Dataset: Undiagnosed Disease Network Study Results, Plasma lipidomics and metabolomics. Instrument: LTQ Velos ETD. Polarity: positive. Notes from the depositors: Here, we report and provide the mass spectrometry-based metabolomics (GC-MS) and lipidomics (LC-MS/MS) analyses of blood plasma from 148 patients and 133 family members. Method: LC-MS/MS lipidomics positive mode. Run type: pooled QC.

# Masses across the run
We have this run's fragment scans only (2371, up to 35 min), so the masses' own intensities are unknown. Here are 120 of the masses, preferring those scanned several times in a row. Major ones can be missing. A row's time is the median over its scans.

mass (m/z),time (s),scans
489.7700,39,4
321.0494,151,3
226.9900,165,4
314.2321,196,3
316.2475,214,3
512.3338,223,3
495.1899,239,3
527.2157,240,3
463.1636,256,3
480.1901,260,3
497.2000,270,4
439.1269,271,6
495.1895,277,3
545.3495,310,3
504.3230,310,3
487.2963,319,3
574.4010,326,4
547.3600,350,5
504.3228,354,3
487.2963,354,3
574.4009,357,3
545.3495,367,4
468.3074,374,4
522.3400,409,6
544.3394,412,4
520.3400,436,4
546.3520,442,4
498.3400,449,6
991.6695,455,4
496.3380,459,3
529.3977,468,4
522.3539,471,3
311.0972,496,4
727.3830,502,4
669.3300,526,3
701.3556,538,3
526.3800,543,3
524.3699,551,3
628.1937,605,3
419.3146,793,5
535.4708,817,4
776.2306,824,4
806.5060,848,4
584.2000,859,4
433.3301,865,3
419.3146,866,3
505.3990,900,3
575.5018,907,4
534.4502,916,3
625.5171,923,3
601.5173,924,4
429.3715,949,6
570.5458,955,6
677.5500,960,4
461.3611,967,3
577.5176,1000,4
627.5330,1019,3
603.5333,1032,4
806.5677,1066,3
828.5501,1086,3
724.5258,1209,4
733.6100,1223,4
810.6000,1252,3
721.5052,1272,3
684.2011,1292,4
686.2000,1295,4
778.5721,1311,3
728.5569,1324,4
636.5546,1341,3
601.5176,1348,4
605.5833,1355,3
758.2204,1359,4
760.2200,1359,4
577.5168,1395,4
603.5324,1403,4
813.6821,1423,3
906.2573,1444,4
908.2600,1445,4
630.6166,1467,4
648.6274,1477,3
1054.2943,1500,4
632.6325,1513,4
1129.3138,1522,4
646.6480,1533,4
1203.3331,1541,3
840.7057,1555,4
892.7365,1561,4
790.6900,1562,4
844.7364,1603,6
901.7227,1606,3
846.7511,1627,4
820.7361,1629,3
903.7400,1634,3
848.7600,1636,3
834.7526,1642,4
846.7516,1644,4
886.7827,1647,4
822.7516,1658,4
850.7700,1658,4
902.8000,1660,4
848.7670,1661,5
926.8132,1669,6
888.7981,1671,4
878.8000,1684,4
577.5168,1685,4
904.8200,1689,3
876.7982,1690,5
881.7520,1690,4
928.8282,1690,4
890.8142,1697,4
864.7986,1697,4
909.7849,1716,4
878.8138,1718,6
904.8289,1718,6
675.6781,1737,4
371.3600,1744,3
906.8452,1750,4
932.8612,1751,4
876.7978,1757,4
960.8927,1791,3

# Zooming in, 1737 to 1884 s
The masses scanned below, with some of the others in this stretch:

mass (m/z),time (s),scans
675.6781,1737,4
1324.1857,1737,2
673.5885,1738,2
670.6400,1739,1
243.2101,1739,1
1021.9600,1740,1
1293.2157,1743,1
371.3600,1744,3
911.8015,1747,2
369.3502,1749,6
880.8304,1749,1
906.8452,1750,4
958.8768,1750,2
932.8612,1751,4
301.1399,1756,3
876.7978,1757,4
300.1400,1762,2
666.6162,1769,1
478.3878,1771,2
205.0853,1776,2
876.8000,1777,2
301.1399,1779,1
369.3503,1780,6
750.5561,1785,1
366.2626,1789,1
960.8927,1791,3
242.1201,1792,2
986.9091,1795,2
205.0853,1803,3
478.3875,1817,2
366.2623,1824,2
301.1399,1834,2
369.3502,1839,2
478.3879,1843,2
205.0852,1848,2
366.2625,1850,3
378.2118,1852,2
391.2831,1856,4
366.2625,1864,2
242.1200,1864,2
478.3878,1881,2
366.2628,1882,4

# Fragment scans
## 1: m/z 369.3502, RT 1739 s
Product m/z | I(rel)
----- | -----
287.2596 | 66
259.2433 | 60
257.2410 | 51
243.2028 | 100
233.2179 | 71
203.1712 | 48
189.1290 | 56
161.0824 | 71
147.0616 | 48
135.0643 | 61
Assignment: Ion formula C27H45+; adduct and structure open. A better scan would help confirm this. Some main peaks are unassigned, so the spectrum may be mixed.

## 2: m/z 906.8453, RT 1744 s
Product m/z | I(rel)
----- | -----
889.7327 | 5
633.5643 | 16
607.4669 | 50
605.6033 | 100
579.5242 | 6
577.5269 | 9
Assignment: Ion formula C57H112NO6+; adduct and structure open. A better scan would help confirm this.

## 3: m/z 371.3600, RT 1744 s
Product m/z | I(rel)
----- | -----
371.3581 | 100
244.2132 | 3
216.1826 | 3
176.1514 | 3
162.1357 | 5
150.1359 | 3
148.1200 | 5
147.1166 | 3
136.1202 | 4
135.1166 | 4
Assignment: Fragments with one fitting formula: 147.1166 C11H15+, 135.1166 C10H15+.

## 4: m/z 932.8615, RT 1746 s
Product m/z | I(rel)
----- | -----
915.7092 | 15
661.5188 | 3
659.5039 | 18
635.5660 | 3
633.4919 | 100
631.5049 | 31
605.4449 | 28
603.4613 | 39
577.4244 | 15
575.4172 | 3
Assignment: Tentative composition C59H114NO6+. A better scan would help confirm this. Some main peaks are unassigned, so the spectrum may be mixed.

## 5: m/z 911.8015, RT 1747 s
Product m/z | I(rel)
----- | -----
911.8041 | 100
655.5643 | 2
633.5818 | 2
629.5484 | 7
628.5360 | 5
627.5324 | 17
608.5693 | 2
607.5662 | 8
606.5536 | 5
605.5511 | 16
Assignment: Ion C57H108NaO6+, likely [M+Na]+ of C57H108O6; structure open. Class: Glycerolipids.
Annotated peaks:
- 605.5511 C39H73O4+
- 607.5662 C39H75O4+
- 627.5324 C39H72NaO4+
- 633.5818 C41H77O4+
- 655.5643 C41H76NaO4+
- 911.8041 C57H108NaO6+ precursor

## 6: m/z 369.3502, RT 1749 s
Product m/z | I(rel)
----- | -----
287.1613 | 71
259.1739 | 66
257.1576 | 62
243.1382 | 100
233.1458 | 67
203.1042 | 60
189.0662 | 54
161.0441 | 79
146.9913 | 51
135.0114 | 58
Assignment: Ion formula C27H45+; adduct and structure open. A better scan would help confirm this. Some main peaks are unassigned, so the spectrum may be mixed.

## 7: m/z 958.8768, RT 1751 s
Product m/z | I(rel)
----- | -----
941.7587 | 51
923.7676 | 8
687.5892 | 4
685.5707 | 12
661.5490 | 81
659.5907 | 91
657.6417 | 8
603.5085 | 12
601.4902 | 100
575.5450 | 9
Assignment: Ion formula C61H116NO6+; adduct and structure open. Some main peaks are unassigned, so the spectrum may be mixed.

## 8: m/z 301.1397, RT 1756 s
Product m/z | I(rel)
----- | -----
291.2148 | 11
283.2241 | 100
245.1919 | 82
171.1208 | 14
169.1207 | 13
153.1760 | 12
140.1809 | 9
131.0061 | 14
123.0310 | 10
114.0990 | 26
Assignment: Tentative composition C16H22NaO4+. A better scan would help confirm this.

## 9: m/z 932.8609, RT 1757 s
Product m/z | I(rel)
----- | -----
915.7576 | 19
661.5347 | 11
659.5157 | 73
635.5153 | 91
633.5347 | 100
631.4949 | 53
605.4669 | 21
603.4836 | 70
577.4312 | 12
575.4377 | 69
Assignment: Ion formula C59H114NO6+; adduct and structure open. A better scan would help confirm this. Some main peaks are unassigned, so the spectrum may be mixed.

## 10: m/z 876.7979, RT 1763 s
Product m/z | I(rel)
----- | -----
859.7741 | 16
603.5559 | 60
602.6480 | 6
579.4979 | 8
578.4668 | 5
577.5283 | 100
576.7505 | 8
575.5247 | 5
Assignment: Tentative composition C55H106NO6+. A better scan would help confirm this.

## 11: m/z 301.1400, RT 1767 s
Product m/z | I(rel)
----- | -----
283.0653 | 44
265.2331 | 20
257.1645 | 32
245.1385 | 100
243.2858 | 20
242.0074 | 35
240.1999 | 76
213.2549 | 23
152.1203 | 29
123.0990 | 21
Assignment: Tentative composition C16H22NaO4+. A better scan would help confirm this.

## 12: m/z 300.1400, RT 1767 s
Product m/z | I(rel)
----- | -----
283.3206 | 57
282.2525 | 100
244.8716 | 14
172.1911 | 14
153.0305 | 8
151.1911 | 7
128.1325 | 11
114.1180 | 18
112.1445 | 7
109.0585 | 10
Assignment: No confident match or formula.

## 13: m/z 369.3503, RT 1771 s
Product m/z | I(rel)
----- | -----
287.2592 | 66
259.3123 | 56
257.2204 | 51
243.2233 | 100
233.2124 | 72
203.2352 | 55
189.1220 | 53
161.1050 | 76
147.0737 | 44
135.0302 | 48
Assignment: Tentative composition C27H45+. A better scan would help confirm this. Some main peaks are unassigned, so the spectrum may be mixed.

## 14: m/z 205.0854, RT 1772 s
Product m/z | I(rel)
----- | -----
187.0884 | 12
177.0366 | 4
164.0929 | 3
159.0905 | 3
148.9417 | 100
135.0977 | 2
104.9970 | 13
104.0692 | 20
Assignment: Tentative composition C12H13O3+. Some main peaks are unassigned, so the spectrum may be mixed.

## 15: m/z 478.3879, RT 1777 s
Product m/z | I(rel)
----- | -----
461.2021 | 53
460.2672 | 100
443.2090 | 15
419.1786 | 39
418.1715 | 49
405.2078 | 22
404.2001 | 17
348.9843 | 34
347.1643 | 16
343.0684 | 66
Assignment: Tentative composition C29H52NO4+. Some main peaks are unassigned, so the spectrum may be mixed.

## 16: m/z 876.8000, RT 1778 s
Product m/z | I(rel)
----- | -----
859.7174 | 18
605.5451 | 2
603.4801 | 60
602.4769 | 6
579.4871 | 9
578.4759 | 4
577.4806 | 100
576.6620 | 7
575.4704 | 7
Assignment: Ion C55H106NO6+, likely [M+NH4]+ of C55H102O6; structure open. Class: Glycerolipids. A better scan would help confirm this.
Annotated peaks:
- 577.4806 C36H65O5+
- 578.4759 C35H64NO5+

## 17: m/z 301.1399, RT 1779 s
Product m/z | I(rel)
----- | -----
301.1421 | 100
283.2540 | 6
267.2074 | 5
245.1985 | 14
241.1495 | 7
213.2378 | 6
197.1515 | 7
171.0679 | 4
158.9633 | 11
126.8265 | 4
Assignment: Tentative composition C16H22NaO4+. A better scan would help confirm this.

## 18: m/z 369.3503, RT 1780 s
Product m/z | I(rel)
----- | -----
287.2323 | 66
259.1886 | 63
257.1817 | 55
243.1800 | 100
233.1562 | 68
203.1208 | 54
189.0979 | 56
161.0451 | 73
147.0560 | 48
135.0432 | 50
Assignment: Ion formula C27H45+; adduct and structure open. A better scan would help confirm this. Some main peaks are unassigned, so the spectrum may be mixed.

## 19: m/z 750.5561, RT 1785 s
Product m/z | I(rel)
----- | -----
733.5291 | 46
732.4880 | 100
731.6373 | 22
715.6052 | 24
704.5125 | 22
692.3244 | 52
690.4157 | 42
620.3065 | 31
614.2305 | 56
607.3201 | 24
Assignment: Mass differences fit NH3 to 733.5291.

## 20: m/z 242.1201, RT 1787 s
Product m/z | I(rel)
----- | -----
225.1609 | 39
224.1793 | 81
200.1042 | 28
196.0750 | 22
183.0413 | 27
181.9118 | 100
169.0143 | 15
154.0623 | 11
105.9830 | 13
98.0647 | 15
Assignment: Tentative composition C12H20NO2S+. A better scan would help confirm this. Some main peaks are unassigned, so the spectrum may be mixed.

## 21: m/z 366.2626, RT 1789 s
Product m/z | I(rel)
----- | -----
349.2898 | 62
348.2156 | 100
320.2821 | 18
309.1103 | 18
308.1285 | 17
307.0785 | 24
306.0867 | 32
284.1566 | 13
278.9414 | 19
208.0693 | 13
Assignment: Tentative composition C21H36NO4+. Some main peaks are unassigned, so the spectrum may be mixed.

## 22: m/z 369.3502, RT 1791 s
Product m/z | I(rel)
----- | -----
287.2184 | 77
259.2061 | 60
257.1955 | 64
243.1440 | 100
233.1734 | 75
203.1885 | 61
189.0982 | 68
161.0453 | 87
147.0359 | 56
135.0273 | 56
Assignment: Ion formula C27H45+; adduct and structure open. A better scan would help confirm this. Some main peaks are unassigned, so the spectrum may be mixed.

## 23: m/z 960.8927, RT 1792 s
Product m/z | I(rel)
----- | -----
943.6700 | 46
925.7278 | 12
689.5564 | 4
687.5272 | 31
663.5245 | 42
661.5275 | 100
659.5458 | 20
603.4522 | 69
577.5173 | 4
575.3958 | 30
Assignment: Tentative composition C61H118NO6+. Some main peaks are unassigned, so the spectrum may be mixed.

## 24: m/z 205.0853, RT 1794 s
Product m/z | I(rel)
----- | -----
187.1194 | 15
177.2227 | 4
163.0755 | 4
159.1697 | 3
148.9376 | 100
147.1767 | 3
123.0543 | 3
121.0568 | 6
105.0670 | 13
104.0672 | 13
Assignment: Ion formula C12H13O3+; adduct and structure open. A better scan would help confirm this. Some main peaks are unassigned, so the spectrum may be mixed.

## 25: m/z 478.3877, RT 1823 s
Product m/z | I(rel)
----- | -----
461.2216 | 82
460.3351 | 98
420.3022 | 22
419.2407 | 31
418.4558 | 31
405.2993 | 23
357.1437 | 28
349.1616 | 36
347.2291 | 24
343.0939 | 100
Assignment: Ion formula C29H52NO4+; adduct and structure open. A better scan would help confirm this. Some main peaks are unassigned, so the spectrum may be mixed.

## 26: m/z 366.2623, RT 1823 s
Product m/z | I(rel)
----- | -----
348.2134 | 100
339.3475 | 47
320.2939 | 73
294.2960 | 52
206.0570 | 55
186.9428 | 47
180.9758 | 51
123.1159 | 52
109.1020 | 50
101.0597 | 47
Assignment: Tentative composition C21H36NO4+. A better scan would help confirm this.

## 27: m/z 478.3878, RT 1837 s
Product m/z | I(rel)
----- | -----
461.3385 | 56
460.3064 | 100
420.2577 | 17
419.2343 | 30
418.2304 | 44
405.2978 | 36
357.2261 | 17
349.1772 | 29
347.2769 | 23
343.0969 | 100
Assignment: Tentative composition C29H52NO4+. Some main peaks are unassigned, so the spectrum may be mixed.

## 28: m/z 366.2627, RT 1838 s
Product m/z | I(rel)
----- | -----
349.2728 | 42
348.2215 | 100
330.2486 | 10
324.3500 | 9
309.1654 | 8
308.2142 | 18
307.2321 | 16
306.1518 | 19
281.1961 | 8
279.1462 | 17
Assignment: Tentative composition C21H36NO4+. Some main peaks are unassigned, so the spectrum may be mixed.

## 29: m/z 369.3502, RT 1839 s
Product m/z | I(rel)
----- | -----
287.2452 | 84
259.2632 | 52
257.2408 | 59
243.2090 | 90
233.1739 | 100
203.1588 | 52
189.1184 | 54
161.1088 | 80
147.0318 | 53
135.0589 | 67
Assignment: Tentative composition C27H45+. A better scan would help confirm this. Some main peaks are unassigned, so the spectrum may be mixed.

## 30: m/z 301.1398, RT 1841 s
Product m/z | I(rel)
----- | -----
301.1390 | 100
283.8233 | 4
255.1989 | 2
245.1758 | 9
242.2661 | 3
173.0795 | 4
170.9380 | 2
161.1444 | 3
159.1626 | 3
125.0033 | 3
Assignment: Tentative composition C16H22NaO4+. A better scan would help confirm this.

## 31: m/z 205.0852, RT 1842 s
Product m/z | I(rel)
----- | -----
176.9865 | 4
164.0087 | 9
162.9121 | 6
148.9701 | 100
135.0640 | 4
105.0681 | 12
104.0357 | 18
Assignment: Tentative composition C12H13O3+. A better scan would help confirm this. Some main peaks are unassigned, so the spectrum may be mixed.

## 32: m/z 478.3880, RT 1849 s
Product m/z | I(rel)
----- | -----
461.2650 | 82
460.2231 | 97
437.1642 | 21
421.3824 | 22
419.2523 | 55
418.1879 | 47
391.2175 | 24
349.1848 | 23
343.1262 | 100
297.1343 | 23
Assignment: Tentative composition C29H52NO4+. A better scan would help confirm this. Some main peaks are unassigned, so the spectrum may be mixed.

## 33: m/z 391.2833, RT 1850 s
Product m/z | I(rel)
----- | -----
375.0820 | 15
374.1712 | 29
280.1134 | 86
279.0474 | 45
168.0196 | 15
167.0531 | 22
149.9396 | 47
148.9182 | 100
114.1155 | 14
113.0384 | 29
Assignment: Tentative composition C24H39O4+. Some main peaks are unassigned, so the spectrum may be mixed.

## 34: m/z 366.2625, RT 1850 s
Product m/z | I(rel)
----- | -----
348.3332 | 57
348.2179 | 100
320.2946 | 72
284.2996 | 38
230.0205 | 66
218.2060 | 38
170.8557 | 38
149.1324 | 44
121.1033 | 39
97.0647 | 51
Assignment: Tentative composition C21H36NO4+. A better scan would help confirm this.

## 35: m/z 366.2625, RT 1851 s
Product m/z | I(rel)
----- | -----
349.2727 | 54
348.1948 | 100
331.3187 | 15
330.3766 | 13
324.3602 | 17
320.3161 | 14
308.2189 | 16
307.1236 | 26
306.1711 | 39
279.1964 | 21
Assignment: Tentative composition C21H36NO4+. Some main peaks are unassigned, so the spectrum may be mixed.

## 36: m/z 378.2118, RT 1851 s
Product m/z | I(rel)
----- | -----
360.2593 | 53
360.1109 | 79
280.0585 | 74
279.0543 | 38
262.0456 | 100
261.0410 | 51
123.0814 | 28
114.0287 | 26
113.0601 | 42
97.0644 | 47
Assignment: Tentative composition C17H32NO8+. A better scan would help confirm this.

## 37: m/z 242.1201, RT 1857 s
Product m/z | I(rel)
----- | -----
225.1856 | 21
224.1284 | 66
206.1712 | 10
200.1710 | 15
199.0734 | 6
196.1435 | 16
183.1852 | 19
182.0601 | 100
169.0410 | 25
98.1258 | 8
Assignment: Tentative composition C12H20NO2S+. A better scan would help confirm this. Some main peaks are unassigned, so the spectrum may be mixed.

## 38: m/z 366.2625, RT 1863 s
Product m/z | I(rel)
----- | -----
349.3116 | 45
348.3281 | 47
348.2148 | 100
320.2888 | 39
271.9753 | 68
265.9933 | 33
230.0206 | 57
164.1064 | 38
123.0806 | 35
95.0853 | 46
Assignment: Tentative composition C21H36NO4+. A better scan would help confirm this.

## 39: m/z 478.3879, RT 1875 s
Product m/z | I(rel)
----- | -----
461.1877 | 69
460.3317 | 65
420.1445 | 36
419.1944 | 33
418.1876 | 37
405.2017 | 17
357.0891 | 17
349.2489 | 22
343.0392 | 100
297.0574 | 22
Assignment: Tentative composition C29H52NO4+. Some main peaks are unassigned, so the spectrum may be mixed.

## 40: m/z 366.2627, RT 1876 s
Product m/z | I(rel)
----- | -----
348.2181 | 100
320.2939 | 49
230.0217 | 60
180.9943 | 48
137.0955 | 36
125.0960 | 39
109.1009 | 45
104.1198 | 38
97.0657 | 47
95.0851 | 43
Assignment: Tentative composition C21H36NO4+.

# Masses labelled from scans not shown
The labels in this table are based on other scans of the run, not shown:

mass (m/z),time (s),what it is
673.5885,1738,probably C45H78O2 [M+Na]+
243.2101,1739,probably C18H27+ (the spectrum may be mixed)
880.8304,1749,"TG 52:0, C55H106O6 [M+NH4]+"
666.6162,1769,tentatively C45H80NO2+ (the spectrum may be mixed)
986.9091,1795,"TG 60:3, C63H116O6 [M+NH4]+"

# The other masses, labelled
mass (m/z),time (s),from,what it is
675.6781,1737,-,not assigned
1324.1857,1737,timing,probably [2M+Na]+ of the molecule that gives 673.5885 (C45H78O2)
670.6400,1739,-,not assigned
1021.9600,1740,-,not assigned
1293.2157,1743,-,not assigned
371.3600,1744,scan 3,not assigned
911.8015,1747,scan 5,probably C57H108O6 [M+Na]+
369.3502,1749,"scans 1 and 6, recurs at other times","probably C27H45+ (the spectrum may be mixed) (perhaps background, or a peak's tail)"
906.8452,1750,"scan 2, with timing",probably [M+NH4]+ of the molecule that gives 911.8015 (C57H108O6)
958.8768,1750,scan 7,probably C61H116NO6+ (the spectrum may be mixed)
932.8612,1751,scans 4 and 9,tentatively C59H114NO6+ (the spectrum may be mixed)
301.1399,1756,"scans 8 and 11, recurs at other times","tentatively C16H22NaO4+ (perhaps background, or a peak's tail)"
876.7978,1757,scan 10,tentatively C55H106NO6+
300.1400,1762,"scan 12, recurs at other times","not assigned (perhaps background, or a peak's tail)"
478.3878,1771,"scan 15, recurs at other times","tentatively C29H52NO4+ (the spectrum may be mixed) (perhaps background, or a peak's tail)"
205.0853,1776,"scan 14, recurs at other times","tentatively C12H13O3+ (the spectrum may be mixed) (perhaps background, or a peak's tail)"
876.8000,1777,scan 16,probably C55H102O6 [M+NH4]+
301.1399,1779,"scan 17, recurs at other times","tentatively C16H22NaO4+ (perhaps background, or a peak's tail)"
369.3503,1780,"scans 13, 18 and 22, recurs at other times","tentatively C27H45+ (the spectrum may be mixed) (perhaps background, or a peak's tail)"
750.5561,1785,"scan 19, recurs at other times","not assigned (perhaps background, or a peak's tail)"
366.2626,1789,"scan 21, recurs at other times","tentatively C21H36NO4+ (the spectrum may be mixed) (perhaps background, or a peak's tail)"
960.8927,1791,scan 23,tentatively C61H118NO6+ (the spectrum may be mixed)
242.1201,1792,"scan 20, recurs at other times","tentatively C12H20NO2S+ (the spectrum may be mixed) (perhaps background, or a peak's tail)"
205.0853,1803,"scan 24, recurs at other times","probably C12H13O3+ (the spectrum may be mixed) (perhaps background, or a peak's tail)"
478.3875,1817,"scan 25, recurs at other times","probably C29H52NO4+ (the spectrum may be mixed) (perhaps background, or a peak's tail)"
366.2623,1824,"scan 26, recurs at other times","tentatively C21H36NO4+ (perhaps background, or a peak's tail)"
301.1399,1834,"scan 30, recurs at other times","tentatively C16H22NaO4+ (perhaps background, or a peak's tail)"
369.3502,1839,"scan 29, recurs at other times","tentatively C27H45+ (the spectrum may be mixed) (perhaps background, or a peak's tail)"
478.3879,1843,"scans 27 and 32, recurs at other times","tentatively C29H52NO4+ (the spectrum may be mixed) (perhaps background, or a peak's tail)"
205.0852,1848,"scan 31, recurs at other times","tentatively C12H13O3+ (the spectrum may be mixed) (perhaps background, or a peak's tail)"
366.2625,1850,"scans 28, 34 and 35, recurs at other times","tentatively C21H36NO4+ (the spectrum may be mixed) (perhaps background, or a peak's tail)"
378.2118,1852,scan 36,tentatively C17H32NO8+
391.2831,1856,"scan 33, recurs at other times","tentatively C24H39O4+ (the spectrum may be mixed) (perhaps background, or a peak's tail)"
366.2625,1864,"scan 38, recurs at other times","tentatively C21H36NO4+ (perhaps background, or a peak's tail)"
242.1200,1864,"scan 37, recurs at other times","tentatively C12H20NO2S+ (the spectrum may be mixed) (perhaps background, or a peak's tail)"
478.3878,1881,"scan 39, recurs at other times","tentatively C29H52NO4+ (the spectrum may be mixed) (perhaps background, or a peak's tail)"
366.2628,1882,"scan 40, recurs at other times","tentatively C21H36NO4+ (perhaps background, or a peak's tail)"

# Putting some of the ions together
- At 1738 s, 2 masses probably come from one molecule, C45H78O2: 673.5885 [M+Na]+ and 1324.1857 [2M+Na]+.
- At 1747 s, 2 masses probably come from one molecule, C57H108O6: 911.8015 [M+Na]+ and 906.8452 [M+NH4]+.